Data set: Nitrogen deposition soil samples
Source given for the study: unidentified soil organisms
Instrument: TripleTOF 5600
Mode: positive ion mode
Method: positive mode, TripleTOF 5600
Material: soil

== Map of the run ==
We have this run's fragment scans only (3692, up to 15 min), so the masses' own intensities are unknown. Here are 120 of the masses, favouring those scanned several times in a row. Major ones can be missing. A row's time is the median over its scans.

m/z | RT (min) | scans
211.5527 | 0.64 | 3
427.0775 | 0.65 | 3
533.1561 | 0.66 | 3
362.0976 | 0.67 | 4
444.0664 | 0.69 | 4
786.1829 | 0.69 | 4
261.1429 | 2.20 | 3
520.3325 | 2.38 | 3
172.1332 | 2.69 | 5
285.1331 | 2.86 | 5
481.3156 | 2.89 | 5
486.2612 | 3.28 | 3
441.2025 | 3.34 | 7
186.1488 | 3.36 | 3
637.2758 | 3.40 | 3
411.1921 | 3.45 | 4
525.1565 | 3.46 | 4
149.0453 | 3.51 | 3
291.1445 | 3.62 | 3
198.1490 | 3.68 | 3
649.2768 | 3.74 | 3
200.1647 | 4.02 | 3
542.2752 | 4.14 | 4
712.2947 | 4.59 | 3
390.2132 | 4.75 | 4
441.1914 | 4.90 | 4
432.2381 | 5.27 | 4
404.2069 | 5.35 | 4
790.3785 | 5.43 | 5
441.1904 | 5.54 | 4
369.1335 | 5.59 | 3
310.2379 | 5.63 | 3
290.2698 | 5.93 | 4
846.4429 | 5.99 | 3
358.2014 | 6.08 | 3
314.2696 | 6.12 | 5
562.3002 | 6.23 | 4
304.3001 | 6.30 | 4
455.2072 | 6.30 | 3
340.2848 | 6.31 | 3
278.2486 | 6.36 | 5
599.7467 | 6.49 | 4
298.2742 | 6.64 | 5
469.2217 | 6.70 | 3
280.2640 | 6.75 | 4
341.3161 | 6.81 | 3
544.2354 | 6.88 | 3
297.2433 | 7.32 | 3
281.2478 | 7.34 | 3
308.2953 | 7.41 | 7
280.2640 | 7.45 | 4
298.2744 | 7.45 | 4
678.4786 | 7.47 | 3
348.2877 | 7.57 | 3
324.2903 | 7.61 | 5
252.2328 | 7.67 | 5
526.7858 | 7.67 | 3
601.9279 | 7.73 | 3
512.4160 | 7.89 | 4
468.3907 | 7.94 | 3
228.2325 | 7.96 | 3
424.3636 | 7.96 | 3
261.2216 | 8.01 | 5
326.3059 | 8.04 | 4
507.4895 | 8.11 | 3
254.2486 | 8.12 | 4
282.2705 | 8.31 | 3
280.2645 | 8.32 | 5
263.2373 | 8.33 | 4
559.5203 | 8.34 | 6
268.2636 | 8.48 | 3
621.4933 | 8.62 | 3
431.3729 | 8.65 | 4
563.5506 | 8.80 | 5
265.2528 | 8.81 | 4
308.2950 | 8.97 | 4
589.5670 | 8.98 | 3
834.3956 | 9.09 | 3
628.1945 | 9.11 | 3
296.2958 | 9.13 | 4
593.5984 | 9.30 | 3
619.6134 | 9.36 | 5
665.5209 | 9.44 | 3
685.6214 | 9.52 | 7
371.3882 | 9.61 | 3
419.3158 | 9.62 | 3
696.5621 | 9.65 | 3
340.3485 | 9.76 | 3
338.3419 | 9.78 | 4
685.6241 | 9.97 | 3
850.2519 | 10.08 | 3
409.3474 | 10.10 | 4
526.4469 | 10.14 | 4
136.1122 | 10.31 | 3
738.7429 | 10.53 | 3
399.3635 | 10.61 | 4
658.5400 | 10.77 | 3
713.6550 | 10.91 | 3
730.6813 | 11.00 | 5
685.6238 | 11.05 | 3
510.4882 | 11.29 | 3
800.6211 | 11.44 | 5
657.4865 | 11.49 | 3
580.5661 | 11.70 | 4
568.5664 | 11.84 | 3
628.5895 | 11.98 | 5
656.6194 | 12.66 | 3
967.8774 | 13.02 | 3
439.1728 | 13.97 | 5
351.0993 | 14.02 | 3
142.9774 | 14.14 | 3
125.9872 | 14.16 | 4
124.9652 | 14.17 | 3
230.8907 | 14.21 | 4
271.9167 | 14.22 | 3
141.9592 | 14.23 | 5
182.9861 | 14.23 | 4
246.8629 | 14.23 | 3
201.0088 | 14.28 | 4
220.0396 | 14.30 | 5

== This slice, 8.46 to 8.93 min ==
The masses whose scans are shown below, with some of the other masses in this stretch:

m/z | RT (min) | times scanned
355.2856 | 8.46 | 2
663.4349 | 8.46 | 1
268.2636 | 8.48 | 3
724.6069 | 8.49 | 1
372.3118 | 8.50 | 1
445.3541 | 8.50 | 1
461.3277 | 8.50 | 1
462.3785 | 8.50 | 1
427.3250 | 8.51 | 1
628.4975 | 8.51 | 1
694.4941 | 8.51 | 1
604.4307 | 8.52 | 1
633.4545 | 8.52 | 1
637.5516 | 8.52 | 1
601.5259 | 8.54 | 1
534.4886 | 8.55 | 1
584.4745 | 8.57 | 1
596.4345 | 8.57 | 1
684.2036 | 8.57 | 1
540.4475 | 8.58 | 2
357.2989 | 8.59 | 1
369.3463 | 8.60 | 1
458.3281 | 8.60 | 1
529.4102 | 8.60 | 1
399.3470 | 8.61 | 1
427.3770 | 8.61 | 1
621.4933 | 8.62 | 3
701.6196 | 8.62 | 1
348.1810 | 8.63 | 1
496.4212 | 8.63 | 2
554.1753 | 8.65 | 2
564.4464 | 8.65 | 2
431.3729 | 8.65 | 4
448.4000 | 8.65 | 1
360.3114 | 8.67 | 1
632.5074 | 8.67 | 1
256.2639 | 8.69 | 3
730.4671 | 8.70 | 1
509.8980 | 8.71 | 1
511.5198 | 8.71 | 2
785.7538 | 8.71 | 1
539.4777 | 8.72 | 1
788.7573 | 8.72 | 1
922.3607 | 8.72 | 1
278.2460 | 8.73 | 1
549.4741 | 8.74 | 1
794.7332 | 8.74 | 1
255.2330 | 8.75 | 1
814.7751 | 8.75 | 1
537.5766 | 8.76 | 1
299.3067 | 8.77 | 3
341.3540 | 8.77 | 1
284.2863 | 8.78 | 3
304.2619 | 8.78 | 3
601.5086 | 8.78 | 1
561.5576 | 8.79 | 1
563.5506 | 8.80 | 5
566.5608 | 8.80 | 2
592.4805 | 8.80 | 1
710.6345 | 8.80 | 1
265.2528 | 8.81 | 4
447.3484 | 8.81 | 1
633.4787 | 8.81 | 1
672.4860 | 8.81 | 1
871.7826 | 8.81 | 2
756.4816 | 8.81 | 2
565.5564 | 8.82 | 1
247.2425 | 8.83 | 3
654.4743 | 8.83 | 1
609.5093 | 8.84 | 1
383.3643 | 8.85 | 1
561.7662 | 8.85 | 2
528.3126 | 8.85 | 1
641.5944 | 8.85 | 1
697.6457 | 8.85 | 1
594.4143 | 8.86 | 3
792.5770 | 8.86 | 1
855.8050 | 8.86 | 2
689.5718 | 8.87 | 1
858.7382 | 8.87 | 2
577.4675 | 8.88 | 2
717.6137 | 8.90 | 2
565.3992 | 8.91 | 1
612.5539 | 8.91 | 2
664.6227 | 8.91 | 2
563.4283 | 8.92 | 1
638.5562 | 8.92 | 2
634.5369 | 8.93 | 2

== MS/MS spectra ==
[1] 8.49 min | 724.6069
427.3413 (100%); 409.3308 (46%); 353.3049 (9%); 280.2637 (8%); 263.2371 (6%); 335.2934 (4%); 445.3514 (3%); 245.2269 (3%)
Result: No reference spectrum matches. Formula candidates: C43H82NO7+, score 0.60. If right, neutral C43H81NO7, [M+H]+. Under C43H82NO7+: fragments: 427.3413 C25H47O5+, 409.3308 C25H45O4+, 353.3049 C22H41O3+, 280.2637 C18H34NO+, 263.2371 C18H31O+.

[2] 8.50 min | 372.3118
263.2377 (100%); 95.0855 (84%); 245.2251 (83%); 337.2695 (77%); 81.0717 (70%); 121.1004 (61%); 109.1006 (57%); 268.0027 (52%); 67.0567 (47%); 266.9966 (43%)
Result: Level 3: C21H38O4 | [M+NH4]+ | MG 18:2 or isomer. (monoacylglycerol).
Peak formulas, by exact mass: 81.0717 = C6H9+ | 95.0855 = C7H11+ | 109.1006 = C8H13+ | 121.1004 = C9H13+ | 245.2251 = C18H29+ | 263.2377 = C18H31O+

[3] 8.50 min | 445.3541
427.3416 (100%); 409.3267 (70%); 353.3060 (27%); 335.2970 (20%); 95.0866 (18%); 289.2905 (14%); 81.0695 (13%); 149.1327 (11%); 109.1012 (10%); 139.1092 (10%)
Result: A weak lead: MG 22:1;O2, C25H48O6, [M+H]+.
Peak formulas, by exact mass: 81.0695 = C6H9+ | 95.0866 = C7H11+ | 109.1012 = C8H13+ | 149.1327 = C11H17+ | 335.2970 = C22H39O2+ | 353.3060 = C22H41O3+ (C3H8O3 lost) | 427.3416 = C25H47O5+ (H2O lost)

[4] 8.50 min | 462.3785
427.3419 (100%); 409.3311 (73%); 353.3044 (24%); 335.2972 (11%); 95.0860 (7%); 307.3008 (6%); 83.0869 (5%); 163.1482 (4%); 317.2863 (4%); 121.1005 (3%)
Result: Comes out with scan 3, and the two masses fit one molecule, C25H48O6, as [M+H]+ there and [M+NH4]+ here. Likely the lipid MG 22:1;O2 (C25H48O6, [M+NH4]+).
Peak formulas, by exact mass: 83.0869 = C6H11+ | 95.0860 = C7H11+ | 163.1482 = C12H19+ | 317.2863 = C22H37O+ | 335.2972 = C22H39O2+ | 353.3044 = C22H41O3+ | 409.3311 = C25H45O4+ (2 H2O + NH3 lost) | 427.3419 = C25H47O5+ (H2O + NH3 lost)

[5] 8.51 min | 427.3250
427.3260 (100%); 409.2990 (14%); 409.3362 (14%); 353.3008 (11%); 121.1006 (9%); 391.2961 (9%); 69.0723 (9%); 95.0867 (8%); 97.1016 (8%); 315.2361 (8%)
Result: Ion formula probably C28H43O3+. This scan alone may not settle the call.

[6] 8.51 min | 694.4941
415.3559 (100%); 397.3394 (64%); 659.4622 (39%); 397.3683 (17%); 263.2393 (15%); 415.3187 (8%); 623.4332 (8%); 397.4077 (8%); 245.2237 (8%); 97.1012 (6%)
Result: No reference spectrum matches. No formula scored well. Neutral losses: H2O + NH3 to 659.4622. Small ions: 97.1012 C7H13+.

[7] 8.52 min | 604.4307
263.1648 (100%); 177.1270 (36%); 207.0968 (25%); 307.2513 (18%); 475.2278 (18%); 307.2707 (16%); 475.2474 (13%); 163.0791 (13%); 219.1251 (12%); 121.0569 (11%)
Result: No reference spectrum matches. No formula scored well.

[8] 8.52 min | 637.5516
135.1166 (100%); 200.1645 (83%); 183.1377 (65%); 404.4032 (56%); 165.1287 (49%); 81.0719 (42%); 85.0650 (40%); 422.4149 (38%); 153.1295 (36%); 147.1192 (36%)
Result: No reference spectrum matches. No formula scored well.

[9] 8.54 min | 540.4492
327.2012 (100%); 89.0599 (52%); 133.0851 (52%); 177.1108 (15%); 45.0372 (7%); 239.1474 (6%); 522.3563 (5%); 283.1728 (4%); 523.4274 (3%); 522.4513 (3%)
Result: [M+NH4]+ of C28H58O8; a weak lead is CCCCCCCCCCCCCCOCCOCCOCCOCCOCCOCCOCCO or something close to it. Likely class: Organooxygen compounds.
Peak formulas, by exact mass: 239.1474 = C10H23O6+ | 327.2012 = C14H31O8+

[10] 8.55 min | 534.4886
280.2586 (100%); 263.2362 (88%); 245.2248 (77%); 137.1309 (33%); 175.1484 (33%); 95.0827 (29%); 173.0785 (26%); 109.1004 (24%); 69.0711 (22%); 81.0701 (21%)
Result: Ion formula probably C34H64NO3+. This scan alone may not settle the call.

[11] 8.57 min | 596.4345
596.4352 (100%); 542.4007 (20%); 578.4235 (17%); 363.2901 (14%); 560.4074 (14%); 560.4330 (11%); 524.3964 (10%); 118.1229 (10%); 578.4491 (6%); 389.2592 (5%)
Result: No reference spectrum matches. No formula scored well. Neutral losses: H2O to 578.4235, 3 H2O to 542.4007. Small ions: 118.1229 C6H16NO+.

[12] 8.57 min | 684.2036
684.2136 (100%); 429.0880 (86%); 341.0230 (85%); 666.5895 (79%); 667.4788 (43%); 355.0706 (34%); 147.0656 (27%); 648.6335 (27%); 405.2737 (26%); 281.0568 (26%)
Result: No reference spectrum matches. No formula scored well.

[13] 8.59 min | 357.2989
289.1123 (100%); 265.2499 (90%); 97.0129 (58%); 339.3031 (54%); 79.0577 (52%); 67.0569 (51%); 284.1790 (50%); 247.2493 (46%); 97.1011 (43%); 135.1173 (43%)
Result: Composition C21H41O4+; not identified further.

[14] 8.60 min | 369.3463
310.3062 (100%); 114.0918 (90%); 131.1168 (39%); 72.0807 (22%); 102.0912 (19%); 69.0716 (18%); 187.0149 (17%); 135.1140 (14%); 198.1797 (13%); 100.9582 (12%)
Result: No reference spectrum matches. No formula scored well. Small ions: 72.0807 C4H10N+, 69.0716 C5H9+.

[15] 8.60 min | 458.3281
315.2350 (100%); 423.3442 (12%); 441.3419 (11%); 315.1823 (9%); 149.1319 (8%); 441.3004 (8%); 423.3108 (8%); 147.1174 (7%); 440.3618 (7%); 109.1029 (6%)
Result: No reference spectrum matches. No formula scored well. Small ions: 147.1174 C11H15+, 109.1029 C8H13+.

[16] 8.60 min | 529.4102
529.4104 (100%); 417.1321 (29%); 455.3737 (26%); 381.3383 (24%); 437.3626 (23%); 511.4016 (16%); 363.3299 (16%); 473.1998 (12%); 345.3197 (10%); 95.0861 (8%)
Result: Ion formula probably C30H57O7+.
Peak formulas, by exact mass: 95.0861 = C7H11+ | 363.3299 = C24H43O2+ | 381.3383 = C24H45O3+ | 437.3626 = C27H49O4+ (C3H8O3 lost) | 455.3737 = C27H51O5+ (C3H6O2 lost) | 511.4016 = C30H55O6+ (H2O lost) | 529.4104 = precursor

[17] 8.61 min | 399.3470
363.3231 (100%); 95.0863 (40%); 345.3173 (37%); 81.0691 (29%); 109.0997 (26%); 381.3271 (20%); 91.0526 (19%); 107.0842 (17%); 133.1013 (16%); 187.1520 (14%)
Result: Ion C24H47O4+, likely [M+H]+ of C24H46O4; structure open.

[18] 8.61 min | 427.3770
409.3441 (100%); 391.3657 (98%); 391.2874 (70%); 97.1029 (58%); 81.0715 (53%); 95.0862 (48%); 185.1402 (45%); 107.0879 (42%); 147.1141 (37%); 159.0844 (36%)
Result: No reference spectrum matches. No formula scored well. Small ions: 97.1029 C7H13+, 95.0862 C7H11+, 81.0715 C6H9+.

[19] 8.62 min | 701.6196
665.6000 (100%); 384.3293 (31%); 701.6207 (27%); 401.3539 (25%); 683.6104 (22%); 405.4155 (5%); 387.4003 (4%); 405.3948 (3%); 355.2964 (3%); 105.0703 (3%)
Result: [M+H]+ of C44H80N2O4; a weak lead is CCCCCCC(O)CCCCCCCCCCC(=O)NCc1cccc(CNC(=O)CCCCCCCCCCC(O)CCCCCC)c1 or something close to it. Likely class: Fatty Acyls.
Peak formulas, by exact mass: 384.3293 = C26H42NO+ | 401.3539 = C26H45N2O+ | 665.6000 = C44H77N2O2+ (2 H2O lost) | 683.6104 = C44H79N2O3+ (H2O lost) | 701.6207 = precursor

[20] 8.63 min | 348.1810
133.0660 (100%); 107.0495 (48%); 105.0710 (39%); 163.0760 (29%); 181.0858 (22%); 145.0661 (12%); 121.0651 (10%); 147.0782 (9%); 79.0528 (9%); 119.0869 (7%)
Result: Ion C19H26NO5+, likely [M+NH4]+ of C19H22O5; structure open.
Chance of each structure for C19H22O5 [M+NH4]+: OCC(O)COc1ccc(Cc2ccc(OCC3CO3)cc2)cc1 13% | OCC(O)COc1ccccc1Cc1ccccc1OCC1CO1 6% | OCC(O)COc1ccccc1Cc1ccc(OCC2CO2)cc1 5% | none of these 76%
Peak formulas, by exact mass: 105.0710 = C8H9+ | 107.0495 = C7H7O+ | 119.0869 = C9H11+ | 121.0651 = C8H9O+ | 133.0660 = C9H9O+ | 145.0661 = C10H9O+ | 163.0760 = C10H11O2+ | 181.0858 = C10H13O3+

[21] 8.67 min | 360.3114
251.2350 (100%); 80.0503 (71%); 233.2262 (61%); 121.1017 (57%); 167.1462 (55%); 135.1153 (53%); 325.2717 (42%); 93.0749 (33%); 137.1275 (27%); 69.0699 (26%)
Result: Composition C20H42NO4+; not identified further.

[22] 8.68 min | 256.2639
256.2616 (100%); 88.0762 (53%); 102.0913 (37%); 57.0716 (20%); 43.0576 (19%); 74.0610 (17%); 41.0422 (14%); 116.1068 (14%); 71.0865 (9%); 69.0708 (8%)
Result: Likely Palmitamide, CCCCCCCCCCCCCCCC(N)=O or a close isomer (C16H33NO, [M+H]+). Likely class: Fatty Acyls.
Peak formulas, by exact mass: 57.0716 = C4H9+ | 69.0708 = C5H9+ | 71.0865 = C5H11+ | 74.0610 = C3H8NO+ | 88.0762 = C4H10NO+ | 102.0913 = C5H12NO+ | 116.1068 = C6H14NO+ | 256.2616 = precursor

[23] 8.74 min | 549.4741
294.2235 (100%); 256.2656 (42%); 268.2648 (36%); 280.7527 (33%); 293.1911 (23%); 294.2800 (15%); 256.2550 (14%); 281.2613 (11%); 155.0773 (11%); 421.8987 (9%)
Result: Elutes with scan 22, and together they fit one molecule, C16H33NO, as [M+H]+ there and [2M+K]+ here. That would make the ion C32H66KN2O2+.

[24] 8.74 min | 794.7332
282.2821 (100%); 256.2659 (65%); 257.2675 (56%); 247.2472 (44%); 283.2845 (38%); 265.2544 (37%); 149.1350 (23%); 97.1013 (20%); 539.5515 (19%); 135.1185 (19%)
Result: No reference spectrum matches. No formula scored well. Small ions: 135.1185 C10H15+, 97.1013 C7H13+.

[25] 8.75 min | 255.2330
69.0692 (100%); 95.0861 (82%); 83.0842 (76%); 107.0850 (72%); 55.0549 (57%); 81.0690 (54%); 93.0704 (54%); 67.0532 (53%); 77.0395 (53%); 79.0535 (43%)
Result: Composition C16H31O2+; not identified further. Likely class: Fatty Acyls. May be an in-source fragment.
Peak formulas, by exact mass: 55.0549 = C4H7+ | 67.0532 = C5H7+ | 69.0692 = C5H9+ | 77.0395 = C6H5+ | 79.0535 = C6H7+ | 81.0690 = C6H9+ | 83.0842 = C6H11+ | 93.0704 = C7H9+ | 95.0861 = C7H11+ | 107.0850 = C8H11+

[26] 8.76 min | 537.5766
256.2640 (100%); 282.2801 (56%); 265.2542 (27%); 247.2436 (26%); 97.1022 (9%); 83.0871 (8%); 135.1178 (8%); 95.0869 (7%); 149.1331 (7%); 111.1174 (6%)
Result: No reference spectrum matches. Formula candidates: C35H73N2O+, score 0.11. Small ions: 149.1331 C11H17+, 135.1178 C10H15+, 111.1174 C8H15+, 97.1022 C7H13+, 95.0869 C7H11+, 83.0871 C6H11+.

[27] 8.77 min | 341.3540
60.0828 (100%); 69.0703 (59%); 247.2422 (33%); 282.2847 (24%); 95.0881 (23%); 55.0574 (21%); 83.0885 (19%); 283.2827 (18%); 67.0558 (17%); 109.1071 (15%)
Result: Ion C21H45N2O+, likely [M+H]+ of C21H44N2O; structure open. Some main peaks are unassigned, so the spectrum may be mixed.

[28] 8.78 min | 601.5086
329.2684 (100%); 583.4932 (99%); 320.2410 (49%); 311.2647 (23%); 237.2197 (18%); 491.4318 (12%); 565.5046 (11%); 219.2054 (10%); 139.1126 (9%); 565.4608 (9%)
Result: Composition C36H70KN2O2+; not identified further. This ion alone may not settle the call.

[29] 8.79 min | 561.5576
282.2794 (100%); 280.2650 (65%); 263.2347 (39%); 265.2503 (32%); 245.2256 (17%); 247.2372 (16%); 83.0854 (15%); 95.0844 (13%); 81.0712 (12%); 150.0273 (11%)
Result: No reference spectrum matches. No formula scored well. Small ions: 83.0854 C6H11+, 81.0712 C6H9+.

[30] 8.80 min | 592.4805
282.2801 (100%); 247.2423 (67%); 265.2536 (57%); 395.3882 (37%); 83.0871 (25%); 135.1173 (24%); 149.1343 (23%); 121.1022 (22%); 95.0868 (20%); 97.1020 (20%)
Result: Ion formula probably C32H66NO8+.
Peak formulas, by exact mass: 83.0871 = C6H11+ | 95.0868 = C7H11+ | 97.1020 = C7H13+ | 121.1022 = C9H13+ | 135.1173 = C10H15+ | 149.1343 = C11H17+ | 247.2423 = C18H31+ | 265.2536 = C18H33O+ | 282.2801 = C18H36NO+ | 395.3882 = C26H51O2+

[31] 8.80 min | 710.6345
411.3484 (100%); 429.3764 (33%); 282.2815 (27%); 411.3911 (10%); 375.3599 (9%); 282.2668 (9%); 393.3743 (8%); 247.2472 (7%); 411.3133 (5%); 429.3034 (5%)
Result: Ion formula probably C43H84NO6+. Likely class: Glycerolipids.
Peak formulas, by exact mass: 282.2815 = C18H36NO+ | 375.3599 = C26H47O+ | 393.3743 = C26H49O2+ | 411.3133 = C24H43O5+ | 411.3484 = C25H47O4+

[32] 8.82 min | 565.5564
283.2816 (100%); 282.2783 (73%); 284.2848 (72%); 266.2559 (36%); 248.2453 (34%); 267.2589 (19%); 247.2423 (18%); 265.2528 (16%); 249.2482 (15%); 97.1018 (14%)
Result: Ion formula probably C36H71N2O2+. The selected precursor is its M+2 isotope peak.

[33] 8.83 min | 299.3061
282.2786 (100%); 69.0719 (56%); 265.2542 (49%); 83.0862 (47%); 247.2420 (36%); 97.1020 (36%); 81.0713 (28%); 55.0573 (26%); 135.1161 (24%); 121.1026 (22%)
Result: Ion C18H39N2O+, likely [M+H]+ of C18H38N2O; structure open. Likely class: Fatty Acyls.
Peak formulas, by exact mass: 81.0713 = C6H9+ | 83.0862 = C6H11+ | 97.1020 = C7H13+ | 121.1026 = C9H13+ | 135.1161 = C10H15+ | 282.2786 = C18H36NO+ (NH3 lost)

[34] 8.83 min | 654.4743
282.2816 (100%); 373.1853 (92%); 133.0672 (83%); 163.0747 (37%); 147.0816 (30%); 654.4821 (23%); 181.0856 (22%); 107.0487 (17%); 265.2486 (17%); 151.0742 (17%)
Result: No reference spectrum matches. No formula scored well.

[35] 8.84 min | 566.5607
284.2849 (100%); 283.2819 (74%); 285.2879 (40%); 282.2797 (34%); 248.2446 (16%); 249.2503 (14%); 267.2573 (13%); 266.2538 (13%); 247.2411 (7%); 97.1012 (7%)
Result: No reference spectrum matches. No formula scored well. Small ions: 97.1012 C7H13+.

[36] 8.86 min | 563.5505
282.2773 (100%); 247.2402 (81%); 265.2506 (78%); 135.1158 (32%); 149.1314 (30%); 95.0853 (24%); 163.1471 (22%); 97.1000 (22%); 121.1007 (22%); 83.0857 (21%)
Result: Composition C36H71N2O2+; not identified further. Likely class: Fatty Acyls.
Peak formulas, by exact mass: 83.0857 = C6H11+ | 95.0853 = C7H11+ | 97.1000 = C7H13+ | 121.1007 = C9H13+ | 135.1158 = C10H15+ | 149.1314 = C11H17+ | 163.1471 = C12H19+ | 247.2402 = C13H31N2O2+ | 282.2773 = C18H36NO+

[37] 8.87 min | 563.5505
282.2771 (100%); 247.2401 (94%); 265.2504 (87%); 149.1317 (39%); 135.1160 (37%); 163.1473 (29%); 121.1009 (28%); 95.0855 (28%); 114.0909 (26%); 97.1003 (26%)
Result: Composition C36H71N2O2+; not identified further. Likely class: Fatty Acyls.
Peak formulas, by exact mass: 95.0855 = C7H11+ | 97.1003 = C7H13+ | 114.0909 = C6H12NO+ | 121.1009 = C9H13+ | 135.1160 = C10H15+ | 149.1317 = C11H17+ | 163.1473 = C12H19+ | 247.2401 = C13H31N2O2+

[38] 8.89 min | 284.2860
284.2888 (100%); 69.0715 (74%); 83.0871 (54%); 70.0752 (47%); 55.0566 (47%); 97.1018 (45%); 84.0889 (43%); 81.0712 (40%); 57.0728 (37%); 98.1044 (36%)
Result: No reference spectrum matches. No formula scored well. Small ions: 83.0871 C6H11+, 81.0712 C6H9+, 69.0715 C5H9+.

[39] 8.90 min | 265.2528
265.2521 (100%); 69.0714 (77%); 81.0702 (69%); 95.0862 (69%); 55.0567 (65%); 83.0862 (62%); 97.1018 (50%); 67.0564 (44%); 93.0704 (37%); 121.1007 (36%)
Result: Ion C18H33O+, likely [M+H-H2O]+ of C18H34O2; structure open. Likely class: Fatty Acyls.
Peak formulas, by exact mass: 69.0714 = C5H9+ | 81.0702 = C6H9+ | 83.0862 = C6H11+ | 93.0704 = C7H9+ | 95.0862 = C7H11+ | 97.1018 = C7H13+ | 121.1007 = C9H13+ | 265.2521 = precursor

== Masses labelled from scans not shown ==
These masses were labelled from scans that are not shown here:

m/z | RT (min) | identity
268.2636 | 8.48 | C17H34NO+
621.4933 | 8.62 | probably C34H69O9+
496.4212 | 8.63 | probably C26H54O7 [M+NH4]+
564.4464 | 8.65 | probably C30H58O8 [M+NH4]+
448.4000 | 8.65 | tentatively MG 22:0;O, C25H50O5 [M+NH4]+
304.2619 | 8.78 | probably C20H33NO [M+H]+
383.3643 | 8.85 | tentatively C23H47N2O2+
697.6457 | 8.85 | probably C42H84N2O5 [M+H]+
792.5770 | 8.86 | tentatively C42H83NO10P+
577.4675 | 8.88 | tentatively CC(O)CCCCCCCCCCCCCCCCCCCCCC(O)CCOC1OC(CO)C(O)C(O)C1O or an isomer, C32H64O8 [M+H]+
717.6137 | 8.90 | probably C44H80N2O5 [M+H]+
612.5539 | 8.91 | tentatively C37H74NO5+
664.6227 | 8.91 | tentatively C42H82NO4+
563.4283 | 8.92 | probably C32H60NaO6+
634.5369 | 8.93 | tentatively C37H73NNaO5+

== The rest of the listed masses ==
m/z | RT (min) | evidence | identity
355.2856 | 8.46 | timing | probably [M+H]+ of the molecule that gives 372.3118 (tentatively MG 18:2 or an isomer)
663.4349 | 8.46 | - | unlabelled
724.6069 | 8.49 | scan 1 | unlabelled
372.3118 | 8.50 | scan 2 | tentatively MG 18:2 or an isomer, C21H38O4 [M+NH4]+
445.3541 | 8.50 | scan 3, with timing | probably [M+H]+ of the molecule that gives 462.3785 (likely MG 22:1;O2)
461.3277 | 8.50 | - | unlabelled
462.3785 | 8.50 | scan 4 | likely MG 22:1;O2, C25H48O6 [M+NH4]+
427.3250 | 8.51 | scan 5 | tentatively C28H43O3+
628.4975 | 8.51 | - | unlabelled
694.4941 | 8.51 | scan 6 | unlabelled
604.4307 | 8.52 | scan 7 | unlabelled
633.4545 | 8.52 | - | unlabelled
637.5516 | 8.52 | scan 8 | unlabelled
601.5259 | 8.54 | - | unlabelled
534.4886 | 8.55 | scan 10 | tentatively C34H64NO3+
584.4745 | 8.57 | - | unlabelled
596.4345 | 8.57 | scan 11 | unlabelled
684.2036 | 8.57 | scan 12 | unlabelled
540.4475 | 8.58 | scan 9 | tentatively CCCCCCCCCCCCCCOCCOCCOCCOCCOCCOCCOCCO or an isomer, C28H58O8 [M+NH4]+, usually a lab contaminant
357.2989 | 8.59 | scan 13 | probably C21H41O4+
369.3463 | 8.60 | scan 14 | unlabelled
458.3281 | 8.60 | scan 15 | unlabelled
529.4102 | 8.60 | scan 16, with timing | probably [M+H-H2O]+ of the molecule that gives 564.4464 (C30H58O8)
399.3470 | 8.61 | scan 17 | probably C24H46O4 [M+H]+
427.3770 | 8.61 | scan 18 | unlabelled
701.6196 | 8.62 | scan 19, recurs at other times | tentatively CCCCCCC(O)CCCCCCCCCCC(=O)NCc1cccc(CNC(=O)CCCCCCCCCCC(O)CCCCCC)c1 or an isomer, C44H80N2O4 [M+H]+, usually a lab contaminant (perhaps background, or a peak's tail)
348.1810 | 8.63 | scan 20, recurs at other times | probably C19H22O5 [M+NH4]+ (perhaps background, or a peak's tail)
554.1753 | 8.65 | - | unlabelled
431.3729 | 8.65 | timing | probably [M+H]+ of the molecule that gives 448.4000 (tentatively MG 22:0;O)
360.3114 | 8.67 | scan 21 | probably C20H42NO4+
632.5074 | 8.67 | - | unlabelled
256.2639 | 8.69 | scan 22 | likely Palmitamide or an isomer, C16H33NO [M+H]+, usually a lab contaminant
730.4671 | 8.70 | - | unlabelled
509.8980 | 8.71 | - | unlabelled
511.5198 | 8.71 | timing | probably [2M+H]+ of the molecule that gives 256.2639 (likely Palmitamide or an isomer), usually a lab contaminant
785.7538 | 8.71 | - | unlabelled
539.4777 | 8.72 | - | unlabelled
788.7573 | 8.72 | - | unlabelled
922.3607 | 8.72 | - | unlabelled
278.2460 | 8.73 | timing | probably [M+Na]+ of the molecule that gives 256.2639 (likely Palmitamide or an isomer), usually a lab contaminant
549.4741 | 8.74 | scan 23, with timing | probably [2M+K]+ of the molecule that gives 256.2639 (likely Palmitamide or an isomer), usually a lab contaminant
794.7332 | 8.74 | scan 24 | unlabelled
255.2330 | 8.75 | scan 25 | C16H31O2+
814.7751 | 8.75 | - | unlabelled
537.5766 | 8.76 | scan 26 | unlabelled
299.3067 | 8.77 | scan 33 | probably C18H38N2O [M+H]+
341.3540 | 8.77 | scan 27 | probably C21H44N2O [M+H]+ (the spectrum may be mixed)
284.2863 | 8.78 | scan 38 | unlabelled
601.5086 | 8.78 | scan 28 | probably C36H70KN2O2+
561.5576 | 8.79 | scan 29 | unlabelled
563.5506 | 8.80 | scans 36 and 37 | C36H71N2O2+
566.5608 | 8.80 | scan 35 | unlabelled
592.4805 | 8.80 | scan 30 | tentatively C32H66NO8+
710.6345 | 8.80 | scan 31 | tentatively C43H84NO6+
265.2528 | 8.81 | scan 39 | probably C18H34O2 [M+H-H2O]+
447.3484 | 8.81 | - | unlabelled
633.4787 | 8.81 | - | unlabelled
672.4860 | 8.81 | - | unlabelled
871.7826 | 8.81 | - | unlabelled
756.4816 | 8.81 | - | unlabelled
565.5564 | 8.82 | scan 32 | perhaps an isotope peak of C36H71N2O2+
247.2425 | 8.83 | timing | probably [M+H-2H2O]+ of the molecule that gives 265.2528 (C18H34O2)
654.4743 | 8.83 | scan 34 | unlabelled
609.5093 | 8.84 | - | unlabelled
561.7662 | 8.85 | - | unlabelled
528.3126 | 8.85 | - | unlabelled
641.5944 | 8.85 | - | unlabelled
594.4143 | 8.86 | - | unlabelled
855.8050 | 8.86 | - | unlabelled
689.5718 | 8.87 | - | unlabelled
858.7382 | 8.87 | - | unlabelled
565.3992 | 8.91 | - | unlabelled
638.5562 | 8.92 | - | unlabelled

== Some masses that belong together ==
- At 8.50 min, 2 masses probably come from one molecule, tentatively MG 18:2 or an isomer (C21H38O4): 372.3118 [M+NH4]+ and 355.2856 [M+H]+.
- At 8.50 min, 2 masses probably come from one molecule, likely MG 22:1;O2 (C25H48O6): 462.3785 [M+NH4]+ and 445.3541 [M+H]+.
- At 8.65 min, 2 masses probably come from one molecule, C30H58O8: 564.4464 [M+NH4]+ and 529.4102 [M+H-H2O]+.
- At 8.65 min, 2 masses probably come from one molecule, tentatively MG 22:0;O (C25H50O5): 448.4000 [M+NH4]+ and 431.3729 [M+H]+.
- At 8.69 min, 4 masses probably come from one molecule, likely Palmitamide or an isomer (C16H33NO), usually a lab contaminant: 256.2639 [M+H]+, 278.2460 [M+Na]+, 511.5198 [2M+H]+ and 549.4741 [2M+K]+.
- At 8.81 min, 2 masses probably come from one molecule, C18H34O2: 265.2528 [M+H-H2O]+ and 247.2425 [M+H-2H2O]+.